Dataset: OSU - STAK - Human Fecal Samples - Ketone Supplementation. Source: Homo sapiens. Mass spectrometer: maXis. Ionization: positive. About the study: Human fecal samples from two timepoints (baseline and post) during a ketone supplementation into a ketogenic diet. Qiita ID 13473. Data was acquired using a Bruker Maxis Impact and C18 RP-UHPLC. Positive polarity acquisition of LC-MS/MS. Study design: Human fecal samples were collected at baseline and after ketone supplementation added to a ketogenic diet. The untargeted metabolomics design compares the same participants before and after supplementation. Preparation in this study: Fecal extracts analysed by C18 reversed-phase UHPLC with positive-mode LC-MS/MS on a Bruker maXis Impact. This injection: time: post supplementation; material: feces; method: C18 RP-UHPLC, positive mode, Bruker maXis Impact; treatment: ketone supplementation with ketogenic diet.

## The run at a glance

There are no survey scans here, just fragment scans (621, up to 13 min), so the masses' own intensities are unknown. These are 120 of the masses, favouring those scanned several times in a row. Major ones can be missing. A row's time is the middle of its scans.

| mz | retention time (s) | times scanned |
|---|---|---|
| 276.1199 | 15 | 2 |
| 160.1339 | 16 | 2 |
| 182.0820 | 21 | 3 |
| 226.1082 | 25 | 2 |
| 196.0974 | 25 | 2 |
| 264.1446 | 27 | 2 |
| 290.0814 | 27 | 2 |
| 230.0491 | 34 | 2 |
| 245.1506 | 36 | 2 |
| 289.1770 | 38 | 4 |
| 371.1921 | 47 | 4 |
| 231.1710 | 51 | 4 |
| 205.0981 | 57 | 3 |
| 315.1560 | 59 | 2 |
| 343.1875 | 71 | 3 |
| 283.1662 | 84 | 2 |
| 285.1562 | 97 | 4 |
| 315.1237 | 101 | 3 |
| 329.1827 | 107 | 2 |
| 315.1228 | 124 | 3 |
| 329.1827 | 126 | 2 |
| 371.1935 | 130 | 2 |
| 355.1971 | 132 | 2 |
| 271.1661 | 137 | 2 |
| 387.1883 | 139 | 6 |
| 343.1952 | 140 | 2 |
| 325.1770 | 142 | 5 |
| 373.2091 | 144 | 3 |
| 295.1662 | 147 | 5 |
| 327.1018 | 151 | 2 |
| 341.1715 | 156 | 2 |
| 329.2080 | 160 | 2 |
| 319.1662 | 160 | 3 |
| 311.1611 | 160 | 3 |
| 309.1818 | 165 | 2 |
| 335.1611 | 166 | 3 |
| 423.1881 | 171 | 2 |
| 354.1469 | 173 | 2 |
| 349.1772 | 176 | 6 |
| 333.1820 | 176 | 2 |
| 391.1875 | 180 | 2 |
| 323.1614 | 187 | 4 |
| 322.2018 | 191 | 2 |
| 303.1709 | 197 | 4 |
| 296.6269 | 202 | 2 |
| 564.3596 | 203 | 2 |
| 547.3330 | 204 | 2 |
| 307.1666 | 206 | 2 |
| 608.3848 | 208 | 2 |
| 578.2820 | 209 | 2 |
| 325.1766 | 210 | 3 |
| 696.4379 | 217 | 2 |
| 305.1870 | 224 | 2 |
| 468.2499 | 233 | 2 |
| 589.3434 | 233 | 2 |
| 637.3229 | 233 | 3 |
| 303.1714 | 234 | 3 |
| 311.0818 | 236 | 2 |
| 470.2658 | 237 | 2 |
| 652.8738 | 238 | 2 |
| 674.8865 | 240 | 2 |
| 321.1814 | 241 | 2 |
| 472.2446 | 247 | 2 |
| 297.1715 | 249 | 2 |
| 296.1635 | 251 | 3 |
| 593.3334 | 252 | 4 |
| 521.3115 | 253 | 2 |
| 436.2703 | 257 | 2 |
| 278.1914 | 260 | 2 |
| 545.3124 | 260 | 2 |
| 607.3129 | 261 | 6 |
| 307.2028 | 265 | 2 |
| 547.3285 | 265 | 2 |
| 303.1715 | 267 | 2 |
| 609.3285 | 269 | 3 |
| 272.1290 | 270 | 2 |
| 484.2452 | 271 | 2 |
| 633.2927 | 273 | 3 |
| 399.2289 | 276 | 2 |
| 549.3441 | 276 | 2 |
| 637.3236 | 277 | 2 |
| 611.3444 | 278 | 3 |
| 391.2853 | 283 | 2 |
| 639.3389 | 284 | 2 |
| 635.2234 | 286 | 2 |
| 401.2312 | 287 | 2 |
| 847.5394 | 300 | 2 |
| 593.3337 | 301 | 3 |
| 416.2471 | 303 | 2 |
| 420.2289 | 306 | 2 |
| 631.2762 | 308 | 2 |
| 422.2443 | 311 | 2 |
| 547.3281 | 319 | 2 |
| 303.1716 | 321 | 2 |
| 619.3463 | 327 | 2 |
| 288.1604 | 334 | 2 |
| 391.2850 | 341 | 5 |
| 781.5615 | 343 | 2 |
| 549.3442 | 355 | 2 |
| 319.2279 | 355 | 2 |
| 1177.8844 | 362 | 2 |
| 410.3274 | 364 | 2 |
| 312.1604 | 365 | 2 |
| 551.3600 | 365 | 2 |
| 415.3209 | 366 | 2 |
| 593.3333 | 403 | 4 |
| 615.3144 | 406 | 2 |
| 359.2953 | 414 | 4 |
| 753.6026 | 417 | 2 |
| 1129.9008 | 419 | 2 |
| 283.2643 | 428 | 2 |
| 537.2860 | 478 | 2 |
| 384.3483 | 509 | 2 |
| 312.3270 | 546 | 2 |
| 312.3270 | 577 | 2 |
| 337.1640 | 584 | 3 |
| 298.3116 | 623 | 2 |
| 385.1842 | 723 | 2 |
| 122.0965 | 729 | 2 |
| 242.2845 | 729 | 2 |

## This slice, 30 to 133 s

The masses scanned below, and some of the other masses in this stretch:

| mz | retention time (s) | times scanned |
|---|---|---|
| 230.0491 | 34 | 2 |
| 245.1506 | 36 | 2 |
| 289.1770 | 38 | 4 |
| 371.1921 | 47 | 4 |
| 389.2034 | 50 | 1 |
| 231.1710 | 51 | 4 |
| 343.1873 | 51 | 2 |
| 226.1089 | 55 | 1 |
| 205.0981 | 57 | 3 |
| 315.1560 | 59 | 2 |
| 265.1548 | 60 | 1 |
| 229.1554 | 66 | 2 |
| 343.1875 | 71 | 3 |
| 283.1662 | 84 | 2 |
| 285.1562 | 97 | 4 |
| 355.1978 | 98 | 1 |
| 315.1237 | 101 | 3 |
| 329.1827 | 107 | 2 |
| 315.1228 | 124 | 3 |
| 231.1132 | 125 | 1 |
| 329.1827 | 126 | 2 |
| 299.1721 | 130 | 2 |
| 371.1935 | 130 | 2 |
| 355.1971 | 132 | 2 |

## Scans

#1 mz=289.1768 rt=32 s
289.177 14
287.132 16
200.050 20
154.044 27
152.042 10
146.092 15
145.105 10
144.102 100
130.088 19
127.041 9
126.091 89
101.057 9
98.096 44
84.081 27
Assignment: Likely formula C13H24N2O5 ([M+H]+, ion C13H25N2O5+). (p = 0.84). Likely class: Carboxylic acids and derivatives. A better scan would help confirm this.
Peak assignments:
  84.081: C5H10N+
  98.096: C6H12N+
  126.091: C7H12NO+
  144.102: C7H14NO2+
  289.177: C13H25N2O5+ (precursor)

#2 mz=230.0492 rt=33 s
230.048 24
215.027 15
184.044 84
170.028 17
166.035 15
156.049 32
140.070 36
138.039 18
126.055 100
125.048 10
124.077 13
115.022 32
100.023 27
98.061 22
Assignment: Likely formula C9H11NO4S ([M+H]+, ion C9H12NO4S+). (p = 0.74).
Peak assignments:
  98.061: C5H8NO+
  100.023: C4H6NS+
  115.022: C5H7OS+
  124.077: C7H10NO+
  126.055: C6H8NO2+
  140.070: C7H10NO2+ (C2H2O2S lost)
  156.049: C7H10NOS+ (C2H2O3 lost)
  170.028: C7H8NO2S+ (C2H4O2 lost)
  184.044: C8H10NO2S+ (CH2O2 lost)
  230.048: C9H12NO4S+ (precursor)

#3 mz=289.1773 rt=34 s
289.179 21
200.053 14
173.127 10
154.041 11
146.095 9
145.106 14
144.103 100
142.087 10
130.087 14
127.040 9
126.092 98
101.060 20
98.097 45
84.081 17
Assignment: Likely formula C13H24N2O5 ([M+H]+, ion C13H25N2O5+). (p = 0.85). Likely class: Carboxylic acids and derivatives. A better scan would help confirm this.
Peak assignments:
  84.081: C5H10N+
  98.097: C6H12N+
  101.060: C5H9O2+
  126.092: C7H12NO+
  127.040: C6H7O3+
  130.087: C6H12NO2+
  142.087: C7H12NO2+
  144.103: C7H14NO2+
  289.179: C13H25N2O5+ (precursor)

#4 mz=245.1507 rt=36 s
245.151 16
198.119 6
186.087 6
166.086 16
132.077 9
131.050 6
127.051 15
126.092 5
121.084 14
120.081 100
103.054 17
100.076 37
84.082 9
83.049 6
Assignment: Composition C11H21N2O4+; not identified further. (p = 0.95).
Peak assignments:
  83.049: C5H7O+
  84.082: C5H10N+
  100.076: C5H10NO+
  103.054: C8H7+
  120.081: C8H10N+
  126.092: C7H12NO+
  127.051: C5H7N2O2+
  131.050: C9H7O+
  166.086: C9H12NO2+
  245.151: C11H21N2O4+ (precursor)

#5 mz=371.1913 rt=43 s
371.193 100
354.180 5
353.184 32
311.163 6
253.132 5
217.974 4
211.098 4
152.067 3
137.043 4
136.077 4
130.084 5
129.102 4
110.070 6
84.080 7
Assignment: By mass alone: 136.077 C8H10NO+, 84.080 C5H10N+.

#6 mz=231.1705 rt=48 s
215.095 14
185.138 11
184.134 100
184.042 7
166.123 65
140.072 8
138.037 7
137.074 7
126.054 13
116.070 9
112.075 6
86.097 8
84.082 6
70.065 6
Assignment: Likely formula C11H22N2O3 ([M+H]+, ion C11H23N2O3+). (p = 0.89). Likely class: Carboxylic acids and derivatives. A better scan would help confirm this.
Peak assignments:
  70.065: C4H8N+
  84.082: C5H10N+
  86.097: C5H12N+
  112.075: C6H10NO+
  116.070: C5H10NO2+
  126.054: C6H8NO2+
  166.123: C10H16NO+
  184.134: C10H18NO2+ (CH5NO lost)

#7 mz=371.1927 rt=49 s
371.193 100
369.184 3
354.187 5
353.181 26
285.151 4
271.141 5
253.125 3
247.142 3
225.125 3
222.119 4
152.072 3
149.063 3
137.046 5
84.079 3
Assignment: Precursor loses H2O to 353.181. By mass alone: 152.072 C8H10NO2+.

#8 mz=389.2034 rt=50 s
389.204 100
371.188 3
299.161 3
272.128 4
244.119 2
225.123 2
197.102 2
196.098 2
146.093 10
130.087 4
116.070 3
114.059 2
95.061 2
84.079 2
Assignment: By mass alone: 130.087 C6H12NO2+, 95.061 C5H7N2+.

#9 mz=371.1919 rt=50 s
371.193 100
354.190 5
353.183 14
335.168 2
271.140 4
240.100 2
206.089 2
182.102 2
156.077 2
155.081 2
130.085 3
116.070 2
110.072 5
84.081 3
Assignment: Precursor loses H2O to 353.183. By mass alone: 116.070 C5H10NO2+, 84.081 C5H10N+. Formula candidates: C14H28N4NaO6+, score 0.23; C16H27N4O6+, score 0.09.

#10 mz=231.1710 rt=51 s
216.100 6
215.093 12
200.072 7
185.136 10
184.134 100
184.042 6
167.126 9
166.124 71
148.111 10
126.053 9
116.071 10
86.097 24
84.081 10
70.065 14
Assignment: Likely formula C11H22N2O3 ([M+H]+, ion C11H23N2O3+). (p = 0.92). Likely class: Carboxylic acids and derivatives. A better scan would help confirm this.
Peak assignments:
  70.065: C4H8N+
  84.081: C5H10N+
  86.097: C5H12N+
  116.071: C5H10NO2+
  148.111: C10H14N+
  166.124: C10H16NO+
  184.134: C10H18NO2+ (CH5NO lost)

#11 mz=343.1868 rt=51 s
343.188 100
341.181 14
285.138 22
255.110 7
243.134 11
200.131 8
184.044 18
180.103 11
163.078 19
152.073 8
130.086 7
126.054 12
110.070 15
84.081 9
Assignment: By mass alone: 84.081 C5H10N+.

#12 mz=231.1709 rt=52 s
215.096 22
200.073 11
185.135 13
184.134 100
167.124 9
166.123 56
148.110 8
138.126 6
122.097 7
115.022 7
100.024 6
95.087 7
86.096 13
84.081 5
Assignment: Likely formula C11H22N2O3 ([M+H]+, ion C11H23N2O3+). (p = 0.93). Likely class: Carboxylic acids and derivatives. A better scan would help confirm this.
Peak assignments:
  84.081: C5H10N+
  86.096: C5H12N+
  95.087: C7H11+
  122.097: C8H12N+
  166.123: C10H16NO+
  184.134: C10H18NO2+ (CH5NO lost)

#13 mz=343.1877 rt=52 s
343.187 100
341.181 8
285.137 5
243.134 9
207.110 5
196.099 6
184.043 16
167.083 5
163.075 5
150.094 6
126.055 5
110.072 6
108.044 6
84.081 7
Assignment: By mass alone: 84.081 C5H10N+.

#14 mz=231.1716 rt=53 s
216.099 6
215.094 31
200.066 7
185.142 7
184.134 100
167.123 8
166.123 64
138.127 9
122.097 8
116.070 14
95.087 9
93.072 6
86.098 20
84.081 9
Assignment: Likely formula C11H22N2O3 ([M+H]+, ion C11H23N2O3+). (p = 0.84). Likely class: Carboxylic acids and derivatives. A better scan would help confirm this.
Peak assignments:
  84.081: C5H10N+
  86.098: C5H12N+
  95.087: C7H11+
  116.070: C5H10NO2+
  122.097: C8H12N+
  138.127: C9H16N+ (C2H7NO3 lost)
  166.123: C10H16NO+
  184.134: C10H18NO2+ (CH5NO lost)

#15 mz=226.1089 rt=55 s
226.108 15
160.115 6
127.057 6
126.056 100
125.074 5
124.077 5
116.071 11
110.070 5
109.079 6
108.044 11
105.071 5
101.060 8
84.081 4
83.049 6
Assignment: Likely formula C11H15NO4 ([M+H]+, ion C11H16NO4+). A better scan would help confirm this. (p = 0.83).
Structure candidates for C11H15NO4 [M+H]+, most likely first:
  5-(3-hydroxy-2-methyl-4-oxo-1-pyridinyl)pentanoic acid, Cc1c(O)c(=O)ccn1CCCCC(=O)O, p=0.18
  something else, p=0.82
Peak assignments:
  83.049: C5H7O+
  84.081: C5H10N+
  101.060: C5H9O2+
  105.071: C8H9+
  108.044: C6H6NO+
  116.071: C5H10NO2+
  124.077: C7H10NO+
  126.056: C6H8NO2+
  226.108: C11H16NO4+ (precursor)

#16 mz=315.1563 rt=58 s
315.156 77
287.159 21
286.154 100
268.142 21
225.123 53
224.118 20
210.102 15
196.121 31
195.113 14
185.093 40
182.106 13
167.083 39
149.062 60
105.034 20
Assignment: Unassigned.

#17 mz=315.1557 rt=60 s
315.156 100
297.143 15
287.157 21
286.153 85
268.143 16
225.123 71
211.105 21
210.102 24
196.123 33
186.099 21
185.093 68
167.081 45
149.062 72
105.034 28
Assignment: Not annotated.

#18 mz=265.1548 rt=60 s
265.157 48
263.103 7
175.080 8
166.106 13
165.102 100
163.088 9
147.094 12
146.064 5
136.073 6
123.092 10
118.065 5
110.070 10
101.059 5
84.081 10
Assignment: Tentative composition C14H21N2O3+. A better scan would help confirm this. (p = 0.65).
Peak assignments:
  84.081: C5H10N+
  101.059: C5H9O2+
  118.065: C8H8N+
  123.092: C7H11N2+
  163.088: C9H11N2O+
  165.102: C9H13N2O+
  265.157: C14H21N2O3+ (precursor)

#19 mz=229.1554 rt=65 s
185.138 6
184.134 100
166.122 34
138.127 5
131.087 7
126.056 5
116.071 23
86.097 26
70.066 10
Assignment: Likely formula C11H20N2O3 ([M+H]+, ion C11H21N2O3+). (p = 0.86). Likely class: Carboxylic acids and derivatives.
Peak assignments:
  70.066: C4H8N+
  86.097: C5H12N+
  116.071: C5H10NO2+
  126.056: C6H8NO2+
  131.087: C10H11+
  138.127: C9H16N+ (C2H5NO3 lost)
  166.122: C10H16NO+ (CH5NO2 lost)
  184.134: C10H18NO2+ (CH3NO lost)

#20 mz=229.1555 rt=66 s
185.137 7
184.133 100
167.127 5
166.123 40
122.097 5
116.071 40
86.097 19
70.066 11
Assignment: Likely formula C11H20N2O3 ([M+H]+, ion C11H21N2O3+). (p = 0.87). Likely class: Carboxylic acids and derivatives.
Peak assignments:
  70.066: C4H8N+
  86.097: C5H12N+
  116.071: C5H10NO2+
  122.097: C8H12N+
  166.123: C10H16NO+ (CH5NO2 lost)
  184.133: C10H18NO2+ (CH3NO lost)

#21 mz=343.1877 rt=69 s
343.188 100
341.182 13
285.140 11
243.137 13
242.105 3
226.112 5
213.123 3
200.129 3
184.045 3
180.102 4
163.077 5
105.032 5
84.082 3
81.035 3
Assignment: By mass alone: 84.082 C5H10N+, 81.035 C5H5O+.

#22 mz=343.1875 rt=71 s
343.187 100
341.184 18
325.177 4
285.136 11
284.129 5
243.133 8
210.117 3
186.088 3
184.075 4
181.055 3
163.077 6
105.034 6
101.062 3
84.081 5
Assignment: Precursor loses H2O to 325.177. By mass alone: 84.081 C5H10N+.

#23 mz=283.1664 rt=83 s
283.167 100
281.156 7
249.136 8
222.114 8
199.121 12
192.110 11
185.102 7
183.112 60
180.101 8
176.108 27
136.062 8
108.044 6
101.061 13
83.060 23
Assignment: By mass alone: 101.061 C5H9O2+, 83.060 C4H7N2+.

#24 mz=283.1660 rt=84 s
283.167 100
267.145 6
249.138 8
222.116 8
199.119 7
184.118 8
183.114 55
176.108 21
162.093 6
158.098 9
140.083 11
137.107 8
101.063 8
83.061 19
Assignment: Tentative composition C14H23N2O4+. (p = 0.52).
Peak assignments:
  83.061: C4H7N2+
  137.107: C8H13N2+
  158.098: C11H12N+
  162.093: C10H12NO+
  176.108: C11H14NO+
  183.114: C9H15N2O2+
  283.167: C14H23N2O4+ (precursor)

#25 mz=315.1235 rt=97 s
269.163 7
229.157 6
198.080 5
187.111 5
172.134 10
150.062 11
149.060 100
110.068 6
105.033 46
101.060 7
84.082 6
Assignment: Likely Diethylene glycol dibenzoate, O=C(OCCOCCOC(=O)c1ccccc1)c1ccccc1 (C18H18O5, [M+H]+). A better scan would help confirm this. (p = 0.80).
Structure candidates for C18H18O5 [M+H]+, most likely first:
  Diethylene glycol dibenzoate, O=C(OCCOCCOC(=O)c1ccccc1)c1ccccc1, p=0.80
  something else, p=0.20
Peak assignments:
  101.060: C5H9O2+
  105.033: C7H5O+ benzoyl
  149.060: C9H9O2+

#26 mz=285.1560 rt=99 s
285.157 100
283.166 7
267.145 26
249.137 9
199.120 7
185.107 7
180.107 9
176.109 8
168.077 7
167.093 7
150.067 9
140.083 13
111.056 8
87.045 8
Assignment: Precursor loses H2O to 267.145. Formula candidates: C12H21N4O4+, score 0.88. Top candidate: [M+H]+ of C12H20N4O4. Under C12H21N4O4+: assigned ions: 267.145 C12H19N4O3+, 249.137 C12H17N4O2+, 199.120 C8H15N4O2+, 176.109 C11H14NO+, 168.077 C7H10N3O2+, 167.093 C7H11N4O+, 150.067 C7H8N3O+, 111.056 C5H7N2O+, 87.045 C4H7O2+.

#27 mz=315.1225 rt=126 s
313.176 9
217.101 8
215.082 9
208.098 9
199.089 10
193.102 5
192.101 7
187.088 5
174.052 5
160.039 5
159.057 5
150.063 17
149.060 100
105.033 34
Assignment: Likely Diethylene glycol dibenzoate, O=C(OCCOCCOC(=O)c1ccccc1)c1ccccc1 (C18H18O5, [M+H]+). (p = 0.80).
Structure candidates for C18H18O5 [M+H]+, most likely first:
  Diethylene glycol dibenzoate, O=C(OCCOCCOC(=O)c1ccccc1)c1ccccc1, p=0.80
  something else, p=0.20
Peak assignments:
  105.033: C7H5O+ benzoyl
  149.060: C9H9O2+
  193.102: C15H13+
  217.101: C17H13+

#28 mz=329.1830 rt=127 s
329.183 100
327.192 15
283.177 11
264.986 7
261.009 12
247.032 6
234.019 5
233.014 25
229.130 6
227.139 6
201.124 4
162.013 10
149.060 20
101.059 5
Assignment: Precursor loses CH2O2 to 283.177.

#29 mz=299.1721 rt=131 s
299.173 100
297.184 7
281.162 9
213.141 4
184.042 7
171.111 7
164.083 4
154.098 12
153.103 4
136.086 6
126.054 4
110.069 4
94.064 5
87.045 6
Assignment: Precursor loses H2O to 281.162. By mass alone: 87.045 C4H7O2+.

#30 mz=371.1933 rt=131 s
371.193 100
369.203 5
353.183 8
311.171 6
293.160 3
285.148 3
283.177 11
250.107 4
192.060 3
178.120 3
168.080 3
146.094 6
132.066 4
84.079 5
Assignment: Precursor loses H2O to 353.183, C2H4O2 to 311.171. By mass alone: 132.066 C5H10NO3+.

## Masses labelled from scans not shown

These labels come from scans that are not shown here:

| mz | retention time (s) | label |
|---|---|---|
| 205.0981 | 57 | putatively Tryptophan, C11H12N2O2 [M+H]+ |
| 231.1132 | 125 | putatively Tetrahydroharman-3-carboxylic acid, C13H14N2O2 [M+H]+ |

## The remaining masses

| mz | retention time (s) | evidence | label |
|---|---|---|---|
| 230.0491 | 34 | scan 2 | probably C9H11NO4S [M+H]+ |
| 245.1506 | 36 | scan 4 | C11H21N2O4+ |
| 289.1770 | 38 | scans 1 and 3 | probably C13H24N2O5 [M+H]+ |
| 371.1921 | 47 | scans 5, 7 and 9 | unlabelled |
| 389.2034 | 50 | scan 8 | unlabelled |
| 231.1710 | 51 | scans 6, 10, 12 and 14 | probably C11H22N2O3 [M+H]+ |
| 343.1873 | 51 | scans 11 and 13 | unlabelled |
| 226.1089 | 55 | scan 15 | probably C11H15NO4 [M+H]+ |
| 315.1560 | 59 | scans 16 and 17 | unlabelled |
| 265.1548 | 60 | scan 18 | tentatively C14H21N2O3+ |
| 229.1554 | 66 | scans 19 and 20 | probably C11H20N2O3 [M+H]+ |
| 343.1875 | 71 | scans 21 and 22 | unlabelled |
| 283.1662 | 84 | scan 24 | tentatively C14H23N2O4+ |
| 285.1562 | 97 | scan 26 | unlabelled |
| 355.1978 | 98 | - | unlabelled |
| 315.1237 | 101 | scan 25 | likely Diethylene glycol dibenzoate, C18H18O5 [M+H]+, usually a lab contaminant |
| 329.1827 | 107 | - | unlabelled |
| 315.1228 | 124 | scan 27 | likely Diethylene glycol dibenzoate, C18H18O5 [M+H]+, usually a lab contaminant |
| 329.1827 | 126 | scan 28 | unlabelled |
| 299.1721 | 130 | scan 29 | unlabelled |
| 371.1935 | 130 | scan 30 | unlabelled |
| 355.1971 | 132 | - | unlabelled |